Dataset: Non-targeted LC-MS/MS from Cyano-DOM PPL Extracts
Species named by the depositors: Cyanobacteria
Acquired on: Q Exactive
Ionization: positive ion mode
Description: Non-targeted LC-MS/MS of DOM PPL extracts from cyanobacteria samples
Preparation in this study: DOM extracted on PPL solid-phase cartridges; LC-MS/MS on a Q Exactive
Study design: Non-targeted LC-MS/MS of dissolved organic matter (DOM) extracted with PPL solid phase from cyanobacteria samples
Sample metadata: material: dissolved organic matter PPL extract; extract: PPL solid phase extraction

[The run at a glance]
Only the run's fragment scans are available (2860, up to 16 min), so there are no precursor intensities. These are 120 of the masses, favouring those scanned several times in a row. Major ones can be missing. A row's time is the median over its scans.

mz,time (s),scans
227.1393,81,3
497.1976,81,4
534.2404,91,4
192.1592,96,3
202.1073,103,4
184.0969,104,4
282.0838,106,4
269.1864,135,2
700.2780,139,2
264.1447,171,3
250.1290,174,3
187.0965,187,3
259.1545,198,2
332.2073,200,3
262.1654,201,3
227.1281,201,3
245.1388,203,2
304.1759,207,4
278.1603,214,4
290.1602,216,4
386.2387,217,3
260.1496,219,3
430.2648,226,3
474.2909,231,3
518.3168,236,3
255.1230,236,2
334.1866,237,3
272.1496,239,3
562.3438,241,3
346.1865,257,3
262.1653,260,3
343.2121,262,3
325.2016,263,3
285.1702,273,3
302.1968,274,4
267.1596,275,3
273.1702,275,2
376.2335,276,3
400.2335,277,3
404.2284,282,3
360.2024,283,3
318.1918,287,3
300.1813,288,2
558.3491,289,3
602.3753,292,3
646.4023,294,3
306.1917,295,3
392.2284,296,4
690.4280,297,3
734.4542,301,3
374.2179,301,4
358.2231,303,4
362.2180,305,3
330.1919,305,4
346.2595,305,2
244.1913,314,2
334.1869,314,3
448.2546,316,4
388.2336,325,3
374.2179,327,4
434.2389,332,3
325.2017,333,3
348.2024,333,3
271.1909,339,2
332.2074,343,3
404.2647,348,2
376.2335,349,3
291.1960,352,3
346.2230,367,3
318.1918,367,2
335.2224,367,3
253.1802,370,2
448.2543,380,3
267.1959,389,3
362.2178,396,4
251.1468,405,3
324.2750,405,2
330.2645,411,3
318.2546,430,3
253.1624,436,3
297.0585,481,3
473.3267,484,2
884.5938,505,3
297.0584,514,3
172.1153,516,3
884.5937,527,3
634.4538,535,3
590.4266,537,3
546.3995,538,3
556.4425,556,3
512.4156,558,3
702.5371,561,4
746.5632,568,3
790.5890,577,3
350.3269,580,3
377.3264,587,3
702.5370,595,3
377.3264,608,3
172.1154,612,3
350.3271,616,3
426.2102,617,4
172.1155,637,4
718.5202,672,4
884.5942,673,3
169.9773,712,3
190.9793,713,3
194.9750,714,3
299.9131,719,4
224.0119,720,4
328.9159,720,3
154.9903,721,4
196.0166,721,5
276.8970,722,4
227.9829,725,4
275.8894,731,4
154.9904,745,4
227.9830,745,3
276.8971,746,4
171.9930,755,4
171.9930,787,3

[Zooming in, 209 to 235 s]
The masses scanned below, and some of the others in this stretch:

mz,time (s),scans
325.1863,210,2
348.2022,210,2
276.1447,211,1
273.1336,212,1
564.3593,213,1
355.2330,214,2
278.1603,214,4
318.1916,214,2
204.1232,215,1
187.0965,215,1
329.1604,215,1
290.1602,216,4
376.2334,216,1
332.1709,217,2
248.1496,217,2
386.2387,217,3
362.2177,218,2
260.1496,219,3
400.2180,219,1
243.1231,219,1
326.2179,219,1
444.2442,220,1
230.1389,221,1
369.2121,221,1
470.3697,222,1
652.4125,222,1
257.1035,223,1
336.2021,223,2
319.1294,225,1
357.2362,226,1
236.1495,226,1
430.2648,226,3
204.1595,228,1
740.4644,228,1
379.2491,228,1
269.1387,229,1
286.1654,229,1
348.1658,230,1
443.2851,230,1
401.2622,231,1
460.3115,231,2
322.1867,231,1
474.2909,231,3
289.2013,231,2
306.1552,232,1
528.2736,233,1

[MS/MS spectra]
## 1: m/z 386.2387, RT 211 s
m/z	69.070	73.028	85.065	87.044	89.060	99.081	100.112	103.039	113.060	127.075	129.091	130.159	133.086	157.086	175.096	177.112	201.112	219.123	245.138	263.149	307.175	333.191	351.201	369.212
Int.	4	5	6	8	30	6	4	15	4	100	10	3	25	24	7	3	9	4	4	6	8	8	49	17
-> Likely formula C16H32O9 ([M+NH4]+, ion C16H36NO9+).
Peak assignments: 73.028: C3H5O2+; 85.065: C5H9O+; 87.044: C4H7O2+; 89.060: C4H9O2+; 99.081: C6H11O+; 103.039: C4H7O3+; 127.075: C7H11O2+; 129.091: C7H13O2+; 133.086: C6H13O3+; 157.086: C8H13O3+; 175.096: C8H15O4+; 201.112: C10H17O4+; 307.175: C14H27O7+; 333.191: C16H29O7+ loss of 2 H2O + NH3; 351.201: C16H31O8+ loss of H2O + NH3; 369.212: C16H33O9+ loss of NH3

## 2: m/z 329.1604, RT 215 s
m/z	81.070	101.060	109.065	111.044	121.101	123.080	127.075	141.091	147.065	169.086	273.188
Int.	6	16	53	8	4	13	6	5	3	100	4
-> Candidate ion formulas, none certain: C16H25O7+ 0.86. If right, neutral C16H24O7, [M+H]+. Assuming C16H25O7+: assigned ions: 169.086 C9H13O3+, 141.091 C8H13O2+, 127.075 C7H11O2+, 123.080 C8H11O+, 111.044 C6H7O2+, 109.065 C7H9O+, 101.060 C5H9O2+, 81.070 C6H9+.

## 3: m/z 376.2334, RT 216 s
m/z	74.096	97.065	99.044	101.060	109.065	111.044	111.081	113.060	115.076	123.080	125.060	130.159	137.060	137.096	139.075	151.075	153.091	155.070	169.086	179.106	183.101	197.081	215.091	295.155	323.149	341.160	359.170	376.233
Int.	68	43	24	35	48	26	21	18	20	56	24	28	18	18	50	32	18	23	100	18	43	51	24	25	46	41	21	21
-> Ion formula probably C18H34NO7+.
Peak assignments: 97.065: C6H9O+; 99.044: C5H7O2+; 101.060: C5H9O2+; 109.065: C7H9O+; 111.044: C6H7O2+; 111.081: C7H11O+; 113.060: C6H9O2+; 115.076: C6H11O2+; 123.080: C8H11O+; 125.060: C7H9O2+; 137.060: C8H9O2+; 137.096: C9H13O+; 139.075: C8H11O2+; 151.075: C9H11O2+; 153.091: C9H13O2+; 155.070: C8H11O3+; 169.086: C9H13O3+; 179.106: C11H15O2+; 183.101: C10H15O3+ loss of C8H19NO4; 197.081: C10H13O4+; 215.091: C10H15O5+ loss of C8H19NO2; 295.155: C16H23O5+; 376.233: C18H34NO7+ precursor

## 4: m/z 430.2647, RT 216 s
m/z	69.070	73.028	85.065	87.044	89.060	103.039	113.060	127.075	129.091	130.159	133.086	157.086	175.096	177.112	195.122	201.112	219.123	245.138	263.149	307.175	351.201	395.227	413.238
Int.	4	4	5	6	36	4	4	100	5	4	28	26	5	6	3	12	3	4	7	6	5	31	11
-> Likely formula C18H36O10 ([M+NH4]+, ion C18H40NO10+).
Peak assignments: 73.028: C3H5O2+; 85.065: C5H9O+; 87.044: C4H7O2+; 89.060: C4H9O2+; 127.075: C7H11O2+; 129.091: C7H13O2+; 133.086: C6H13O3+; 157.086: C8H13O3+; 175.096: C8H15O4+; 177.112: C8H17O4+; 201.112: C10H17O4+; 351.201: C16H31O8+; 395.227: C18H35O9+ loss of H2O + NH3; 413.238: C18H37O10+ loss of NH3

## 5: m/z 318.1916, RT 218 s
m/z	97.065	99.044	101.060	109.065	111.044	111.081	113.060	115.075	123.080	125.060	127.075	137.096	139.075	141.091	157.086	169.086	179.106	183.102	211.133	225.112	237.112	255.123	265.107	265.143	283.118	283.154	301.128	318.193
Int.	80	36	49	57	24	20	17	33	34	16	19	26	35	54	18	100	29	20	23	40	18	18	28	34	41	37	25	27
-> Likely formula C15H24O6 ([M+NH4]+, ion C15H28NO6+).
Peak assignments: 97.065: C6H9O+; 99.044: C5H7O2+; 101.060: C5H9O2+; 109.065: C7H9O+; 111.044: C6H7O2+; 111.081: C7H11O+; 113.060: C6H9O2+; 115.075: C6H11O2+; 123.080: C8H11O+ loss of C7H17NO5; 125.060: C7H9O2+ loss of C8H19NO4; 127.075: C7H11O2+ loss of C8H17NO4; 137.096: C9H13O+ loss of C6H15NO5; 139.075: C8H11O2+ loss of C7H17NO4; 141.091: C8H13O2+ loss of C7H15NO4; 157.086: C8H13O3+ loss of C7H15NO3; 169.086: C9H13O3+ loss of C6H15NO3; 183.102: C10H15O3+ loss of C5H13NO3; 211.133: C12H19O3+ loss of C3H9NO3; 225.112: C12H17O4+; 237.112: C13H17O4+; 255.123: C13H19O5+; 265.143: C15H21O4+ loss of 2 H2O + NH3; 283.154: C15H23O5+ loss of H2O + NH3; 318.193: C15H28NO6+ precursor

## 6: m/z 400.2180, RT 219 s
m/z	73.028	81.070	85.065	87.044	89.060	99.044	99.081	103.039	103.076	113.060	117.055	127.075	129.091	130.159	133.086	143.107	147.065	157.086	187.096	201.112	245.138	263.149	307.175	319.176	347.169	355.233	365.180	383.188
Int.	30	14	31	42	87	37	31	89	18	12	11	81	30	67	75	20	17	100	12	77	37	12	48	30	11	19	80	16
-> Composition C16H34NO10+; not identified further.
Peak assignments: 73.028: C3H5O2+; 81.070: C6H9+; 85.065: C5H9O+; 87.044: C4H7O2+; 89.060: C4H9O2+; 99.044: C5H7O2+; 99.081: C6H11O+; 103.039: C4H7O3+; 103.076: C5H11O2+; 113.060: C6H9O2+; 117.055: C5H9O3+; 127.075: C7H11O2+; 129.091: C7H13O2+; 133.086: C6H13O3+; 143.107: C8H15O2+; 147.065: C6H11O4+; 157.086: C8H13O3+; 187.096: C9H15O4+; 201.112: C10H17O4+; 263.149: C12H23O6+ loss of C4H11NO4; 307.175: C14H27O7+ loss of C2H7NO3; 319.176: C15H27O7+; 347.169: C16H27O8+ loss of 2 H2O + NH3; 365.180: C16H29O9+ loss of H2O + NH3

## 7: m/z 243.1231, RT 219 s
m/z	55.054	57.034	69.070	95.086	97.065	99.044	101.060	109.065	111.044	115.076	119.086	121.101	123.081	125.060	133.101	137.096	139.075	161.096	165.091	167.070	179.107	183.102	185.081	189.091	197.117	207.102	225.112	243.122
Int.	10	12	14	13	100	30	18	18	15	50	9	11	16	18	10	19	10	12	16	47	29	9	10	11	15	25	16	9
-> Composition C12H19O5+; not identified further.
Peak assignments: 55.054: C4H7+ loss of C8H12O5; 57.034: C3H5O+ loss of C9H14O4; 69.070: C5H9+ loss of C7H10O5; 95.086: C7H11+ loss of C5H8O5; 97.065: C6H9O+ loss of C6H10O4; 99.044: C5H7O2+ loss of C7H12O3; 101.060: C5H9O2+ loss of C7H10O3; 109.065: C7H9O+ loss of C5H10O4; 111.044: C6H7O2+ loss of C6H12O3; 115.076: C6H11O2+ loss of C6H8O3; 119.086: C9H11+ loss of C3H8O5; 121.101: C9H13+ loss of C3H6O5; 123.081: C8H11O+ loss of C4H8O4; 125.060: C7H9O2+ loss of C5H10O3; 133.101: C10H13+ loss of C2H6O5; 137.096: C9H13O+ loss of C3H6O4; 139.075: C8H11O2+ loss of C4H8O3; 161.096: C11H13O+; 165.091: C10H13O2+ loss of C2H6O3; 167.070: C9H11O3+ loss of C3H8O2; 179.107: C11H15O2+ loss of CH2O2 + H2O; 183.102: C10H15O3+ loss of C2H4O2; 185.081: C9H13O4+ loss of C3H6O; 189.091: C12H13O2+ loss of 3 H2O; 197.117: C11H17O3+ loss of CH2O2; 207.102: C12H15O3+ loss of 2 H2O; 225.112: C12H17O4+ loss of H2O; 243.122: C12H19O5+ precursor

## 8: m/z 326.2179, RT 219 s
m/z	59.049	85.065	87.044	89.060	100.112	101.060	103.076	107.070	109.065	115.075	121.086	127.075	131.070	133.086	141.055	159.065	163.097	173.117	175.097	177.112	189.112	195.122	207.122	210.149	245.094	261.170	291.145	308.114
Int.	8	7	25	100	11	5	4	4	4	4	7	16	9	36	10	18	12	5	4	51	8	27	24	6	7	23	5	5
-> Likely formula C14H28O7 ([M+NH4]+, ion C14H32NO7+).
Peak assignments: 59.049: C3H7O+; 85.065: C5H9O+; 87.044: C4H7O2+; 89.060: C4H9O2+; 101.060: C5H9O2+; 103.076: C5H11O2+; 107.070: C4H11O3+; 121.086: C5H13O3+; 127.075: C7H11O2+; 131.070: C6H11O3+; 133.086: C6H13O3+ loss of C8H19NO4; 141.055: C7H9O3+; 159.065: C7H11O4+; 163.097: C7H15O4+ loss of C7H17NO3; 173.117: C9H17O3+; 175.097: C8H15O4+; 177.112: C8H17O4+ loss of C6H15NO3; 195.122: C8H19O5+ loss of C6H13NO2; 207.122: C9H19O5+ loss of C5H13NO2; 210.149: C12H20NO2+; 261.170: C13H25O5+

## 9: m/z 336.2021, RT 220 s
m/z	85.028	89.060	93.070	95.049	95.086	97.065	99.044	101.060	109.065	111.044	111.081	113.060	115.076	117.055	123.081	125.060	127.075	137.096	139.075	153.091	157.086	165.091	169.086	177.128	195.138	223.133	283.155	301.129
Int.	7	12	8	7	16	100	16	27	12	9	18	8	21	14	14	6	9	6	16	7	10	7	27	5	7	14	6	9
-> Likely formula C15H26O7 ([M+NH4]+, ion C15H30NO7+).
Peak assignments: 85.028: C4H5O2+; 89.060: C4H9O2+; 93.070: C7H9+; 95.049: C6H7O+; 95.086: C7H11+; 97.065: C6H9O+; 99.044: C5H7O2+; 101.060: C5H9O2+; 109.065: C7H9O+; 111.044: C6H7O2+; 111.081: C7H11O+; 113.060: C6H9O2+; 115.076: C6H11O2+; 117.055: C5H9O3+; 123.081: C8H11O+; 125.060: C7H9O2+; 127.075: C7H11O2+; 137.096: C9H13O+; 139.075: C8H11O2+; 153.091: C9H13O2+; 157.086: C8H13O3+ loss of C7H17NO4; 165.091: C10H13O2+; 169.086: C9H13O3+; 177.128: C12H17O+; 195.138: C12H19O2+; 223.133: C13H19O3+; 283.155: C15H23O5+ loss of 2 H2O + NH3

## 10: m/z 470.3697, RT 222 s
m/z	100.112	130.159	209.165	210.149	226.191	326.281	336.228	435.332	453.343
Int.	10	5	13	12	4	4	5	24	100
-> Tentatively O=C1CCCCC(=O)NCCCCCCNC(=O)CCCCC(=O)NCCCCCCN1 (C24H44N4O4, [M+NH4]+). Likely class: Lactams.
Peak assignments: 100.112: C6H14N+; 130.159: C8H20N+; 209.165: C12H21N2O+; 210.149: C12H20NO2+; 226.191: C12H24N3O+; 435.332: C24H43N4O3+ loss of H2O + NH3; 453.343: C24H45N4O4+ loss of NH3
Structure candidates for C24H44N4O4 [M+NH4]+, most likely first: O=C1CCCCC(=O)NCCCCCCNC(=O)CCCCC(=O)NCCCCCCN1 (67%); something else (33%)

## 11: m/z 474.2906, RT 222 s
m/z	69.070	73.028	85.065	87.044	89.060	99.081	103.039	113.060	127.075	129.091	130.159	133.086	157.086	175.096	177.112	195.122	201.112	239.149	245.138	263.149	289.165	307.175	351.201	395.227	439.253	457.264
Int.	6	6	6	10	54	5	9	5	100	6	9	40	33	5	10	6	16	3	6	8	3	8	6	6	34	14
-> Likely formula C20H40O11 ([M+NH4]+, ion C20H44NO11+). A better scan would help confirm this.
Peak assignments: 69.070: C5H9+; 73.028: C3H5O2+; 85.065: C5H9O+; 87.044: C4H7O2+; 89.060: C4H9O2+; 99.081: C6H11O+; 103.039: C4H7O3+; 113.060: C6H9O2+; 127.075: C7H11O2+; 129.091: C7H13O2+; 133.086: C6H13O3+; 157.086: C8H13O3+; 175.096: C8H15O4+; 177.112: C8H17O4+; 195.122: C8H19O5+; 201.112: C10H17O4+; 245.138: C12H21O5+; 395.227: C18H35O9+; 439.253: C20H39O10+ loss of H2O + NH3; 457.264: C20H41O11+ loss of NH3

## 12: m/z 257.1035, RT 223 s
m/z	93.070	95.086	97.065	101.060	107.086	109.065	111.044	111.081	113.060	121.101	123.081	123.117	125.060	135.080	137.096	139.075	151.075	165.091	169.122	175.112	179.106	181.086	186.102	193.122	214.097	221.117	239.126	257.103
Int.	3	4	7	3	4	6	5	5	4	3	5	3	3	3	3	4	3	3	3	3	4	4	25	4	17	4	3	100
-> Tentatively Lumiflavin, Cc1cc2nc3c(O)nc(=O)nc-3n(C)c2cc1C or a related isomer (C13H12N4O2, [M+H]+).
Peak assignments: 93.070: C7H9+ loss of C6H4N4O2; 97.065: C6H9O+ loss of C7H4N4O; 101.060: C5H9O2+ loss of C8H4N4; 109.065: C7H9O+ loss of C6H4N4O; 111.044: C6H7O2+ loss of C7H6N4; 113.060: C6H9O2+ loss of C7H4N4; 125.060: C7H9O2+ loss of C6H4N4; 135.080: C9H11O+ loss of C4H2N4O; 151.075: C9H11O2+ loss of C4H2N4; 186.102: C11H12N3+ loss of C2HNO2; 214.097: C12H12N3O+ loss of HNCO; 257.103: C13H13N4O2+ precursor
Structure candidates for C13H12N4O2 [M+H]+, most likely first: Lumiflavin, Cc1cc2nc3c(O)nc(=O)nc-3n(C)c2cc1C (42%); something else (58%)

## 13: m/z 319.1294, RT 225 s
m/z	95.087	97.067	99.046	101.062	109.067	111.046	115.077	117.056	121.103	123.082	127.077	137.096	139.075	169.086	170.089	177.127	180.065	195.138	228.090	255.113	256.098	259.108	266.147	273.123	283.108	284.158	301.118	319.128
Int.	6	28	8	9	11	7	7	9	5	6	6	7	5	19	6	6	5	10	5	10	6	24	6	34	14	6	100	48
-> Likely formula C16H18N2O5 ([M+H]+, ion C16H19N2O5+).
Peak assignments: 137.096: C9H13O+ loss of C7H6N2O4; 139.075: C8H11O2+ loss of C8H8N2O3; 169.086: C9H13O3+ loss of C7H6N2O2; 177.127: C12H17O+ loss of C4H2N2O4; 180.065: C9H10NO3+ loss of C7H9NO2; 255.113: C15H15N2O2+ loss of CH2O2 + H2O; 256.098: C15H14NO3+ loss of CH5NO2; 259.108: C14H15N2O3+ loss of C2H4O2; 273.123: C15H17N2O3+ loss of CH2O2; 283.108: C16H15N2O3+ loss of 2 H2O; 301.118: C16H17N2O4+ loss of H2O; 319.128: C16H19N2O5+ precursor

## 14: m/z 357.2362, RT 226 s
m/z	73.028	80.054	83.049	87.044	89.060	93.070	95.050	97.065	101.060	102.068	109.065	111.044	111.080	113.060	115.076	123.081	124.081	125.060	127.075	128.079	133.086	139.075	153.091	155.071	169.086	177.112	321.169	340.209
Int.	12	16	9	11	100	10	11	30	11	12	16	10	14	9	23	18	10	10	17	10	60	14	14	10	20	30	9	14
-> Neutral losses: NH3 to 340.209. Fragments with one fitting formula: 155.071 C8H11O3+, 127.075 C7H11O2+, 123.081 C8H11O+, 115.076 C6H11O2+, 113.060 C6H9O2+, 111.080 C7H11O+, 111.044 C6H7O2+, 109.065 C7H9O+, 101.060 C5H9O2+, 97.065 C6H9O+, 95.050 C6H7O+, 93.070 C7H9+, 89.060 C4H9O2+, 87.044 C4H7O2+, 83.049 C5H7O+, 73.028 C3H5O2+.

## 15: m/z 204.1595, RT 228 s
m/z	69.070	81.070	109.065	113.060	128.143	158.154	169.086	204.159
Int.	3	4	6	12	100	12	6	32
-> Tentatively 3-amino-2-hydroxydecanoic acid, CCCCCCCC(N)C(O)C(=O)O (C10H21NO3, [M+H]+).
Peak assignments: 81.070: C6H9+; 109.065: C7H9O+; 128.143: C8H18N+ loss of C2H4O3; 158.154: C9H20NO+ loss of CH2O2; 204.159: C10H22NO3+ precursor
Structure candidates for C10H21NO3 [M+H]+, most likely first: 3-amino-2-hydroxydecanoic acid, CCCCCCCC(N)C(O)C(=O)O (62%); something else (38%)

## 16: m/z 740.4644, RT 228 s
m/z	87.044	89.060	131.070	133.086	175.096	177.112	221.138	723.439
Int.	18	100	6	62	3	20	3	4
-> [M+NH4]+ of C32H66O17, probably HO-PEG16-OH, OCCOCCOCCOCCOCCOCCOCCOCCOCCOCCOCCOCCOCCOCCOCCOCCO. Likely class: Organooxygen compounds.
Peak assignments: 87.044: C4H7O2+; 89.060: C4H9O2+; 131.070: C6H11O3+; 133.086: C6H13O3+; 177.112: C8H17O4+; 723.439: C32H67O17+ loss of NH3
Structure candidates for C32H66O17 [M+NH4]+, most likely first: HO-PEG16-OH, OCCOCCOCCOCCOCCOCCOCCOCCOCCOCCOCCOCCOCCOCCOCCOCCO (84%); something else (16%)

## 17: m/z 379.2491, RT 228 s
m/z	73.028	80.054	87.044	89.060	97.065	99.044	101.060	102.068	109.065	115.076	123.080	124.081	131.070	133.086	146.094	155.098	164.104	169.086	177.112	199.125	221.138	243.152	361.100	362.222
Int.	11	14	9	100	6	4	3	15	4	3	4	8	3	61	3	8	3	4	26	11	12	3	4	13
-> Ion formula probably C22H35O5+.
Peak assignments: 73.028: C3H5O2+; 87.044: C4H7O2+; 97.065: C6H9O+; 169.086: C9H13O3+

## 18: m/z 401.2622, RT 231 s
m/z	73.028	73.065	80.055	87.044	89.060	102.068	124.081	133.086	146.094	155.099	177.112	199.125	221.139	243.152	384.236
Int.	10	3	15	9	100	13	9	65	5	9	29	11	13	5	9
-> Fragments with one fitting formula: 133.086 C6H13O3+, 89.060 C4H9O2+, 87.044 C4H7O2+, 73.028 C3H5O2+.

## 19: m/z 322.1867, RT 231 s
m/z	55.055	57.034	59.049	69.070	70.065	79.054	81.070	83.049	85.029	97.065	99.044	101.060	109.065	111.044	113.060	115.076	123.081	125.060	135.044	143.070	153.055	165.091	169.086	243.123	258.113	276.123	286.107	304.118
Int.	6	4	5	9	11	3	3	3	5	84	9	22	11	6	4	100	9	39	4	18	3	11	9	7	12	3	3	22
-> Likely formula C14H24O7 ([M+NH4]+, ion C14H28NO7+).
Peak assignments: 55.055: C4H7+; 57.034: C3H5O+; 59.049: C3H7O+; 69.070: C5H9+; 85.029: C4H5O2+; 97.065: C6H9O+; 99.044: C5H7O2+; 101.060: C5H9O2+; 109.065: C7H9O+; 111.044: C6H7O2+; 113.060: C6H9O2+; 115.076: C6H11O2+; 123.081: C8H11O+; 125.060: C7H9O2+; 143.070: C7H11O3+ loss of C7H17NO4; 165.091: C10H13O2+; 169.086: C9H13O3+; 243.123: C12H19O5+

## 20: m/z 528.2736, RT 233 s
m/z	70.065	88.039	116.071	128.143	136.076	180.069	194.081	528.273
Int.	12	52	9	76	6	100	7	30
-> Ion formula probably C25H42N3O7S+.
Peak assignments: 70.065: C4H8N+; 88.039: C3H6NO2+; 116.071: C5H10NO2+; 128.143: C8H18N+; 136.076: C8H10NO+; 180.069: C6H14NO3S+; 194.081: C10H12NO3+; 528.273: C25H42N3O7S+ precursor

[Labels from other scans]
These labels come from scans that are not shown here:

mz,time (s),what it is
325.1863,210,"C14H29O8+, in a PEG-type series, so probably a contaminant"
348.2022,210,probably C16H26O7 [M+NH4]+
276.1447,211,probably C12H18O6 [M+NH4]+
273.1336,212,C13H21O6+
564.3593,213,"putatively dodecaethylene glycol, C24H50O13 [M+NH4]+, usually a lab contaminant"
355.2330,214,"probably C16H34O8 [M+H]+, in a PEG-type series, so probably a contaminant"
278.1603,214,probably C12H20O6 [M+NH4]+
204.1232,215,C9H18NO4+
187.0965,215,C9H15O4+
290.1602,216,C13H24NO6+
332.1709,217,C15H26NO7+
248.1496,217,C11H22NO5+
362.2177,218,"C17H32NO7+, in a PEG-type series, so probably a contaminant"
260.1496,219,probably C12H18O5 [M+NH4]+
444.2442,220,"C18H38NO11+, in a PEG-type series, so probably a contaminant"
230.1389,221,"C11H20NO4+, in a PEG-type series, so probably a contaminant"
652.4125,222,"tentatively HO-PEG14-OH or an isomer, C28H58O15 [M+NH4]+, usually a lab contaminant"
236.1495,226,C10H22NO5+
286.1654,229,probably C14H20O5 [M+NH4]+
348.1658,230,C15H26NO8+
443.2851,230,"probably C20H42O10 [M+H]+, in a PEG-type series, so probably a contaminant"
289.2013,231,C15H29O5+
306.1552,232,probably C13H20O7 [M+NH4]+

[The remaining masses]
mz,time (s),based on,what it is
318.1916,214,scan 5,"probably C15H24O6 [M+NH4]+, in a PEG-type series, so probably a contaminant"
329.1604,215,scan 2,unknown
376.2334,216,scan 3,tentatively C18H34NO7+
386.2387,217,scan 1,"probably C16H32O9 [M+NH4]+, in a PEG-type series, so probably a contaminant"
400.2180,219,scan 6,"C16H34NO10+, in a PEG-type series, so probably a contaminant"
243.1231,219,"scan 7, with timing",probably [M+H-H2O]+ of the molecule that gives 278.1603 (C12H20O6)
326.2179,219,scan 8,probably C14H28O7 [M+NH4]+
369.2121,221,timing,"probably [M+H]+ of the molecule that gives 386.2387 (C16H32O9), in a PEG-type series, so probably a contaminant"
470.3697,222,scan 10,"tentatively O=C1CCCCC(=O)NCCCCCCNC(=O)CCCCC(=O)NCCCCCCN1, C24H44N4O4 [M+NH4]+, usually a lab contaminant"
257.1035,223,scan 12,"tentatively Lumiflavin or an isomer, C13H12N4O2 [M+H]+"
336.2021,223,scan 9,probably C15H26O7 [M+NH4]+
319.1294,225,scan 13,probably C16H18N2O5 [M+H]+
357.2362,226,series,"probably an ethoxylated polymer, one of a series 44.026 Da apart in neutral mass"
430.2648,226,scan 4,"probably C18H36O10 [M+NH4]+, in a PEG-type series, so probably a contaminant"
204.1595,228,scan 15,"tentatively 3-amino-2-hydroxydecanoic acid, C10H21NO3 [M+H]+"
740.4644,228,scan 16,"likely HO-PEG16-OH, C32H66O17 [M+NH4]+, usually a lab contaminant"
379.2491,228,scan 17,tentatively C22H35O5+
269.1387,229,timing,probably [M+H]+ of the molecule that gives 286.1654 (C14H20O5)
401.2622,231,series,"probably an ethoxylated polymer, one of a series 44.026 Da apart in neutral mass"
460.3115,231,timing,"probably [M+NH4]+ of the molecule that gives 443.2851 (C20H42O10), in a PEG-type series, so probably a contaminant"
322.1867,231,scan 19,probably C14H24O7 [M+NH4]+
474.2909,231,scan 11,"probably C20H40O11 [M+NH4]+, in a PEG-type series, so probably a contaminant"
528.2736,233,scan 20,tentatively C25H42N3O7S+

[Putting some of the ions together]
- At 214 s, 2 masses probably come from one molecule, C12H20O6: 278.1603 [M+NH4]+ and 243.1231 [M+H-H2O]+.
- At 217 s, 2 masses probably come from one molecule, C16H32O9, in a PEG-type series, so probably a contaminant: 386.2387 [M+NH4]+ and 369.2121 [M+H]+.
- At 229 s, 2 masses probably come from one molecule, C14H20O5: 286.1654 [M+NH4]+ and 269.1387 [M+H]+.
- At 230 s, 2 masses probably come from one molecule, C20H42O10, in a PEG-type series, so probably a contaminant: 443.2851 [M+H]+ and 460.3115 [M+NH4]+.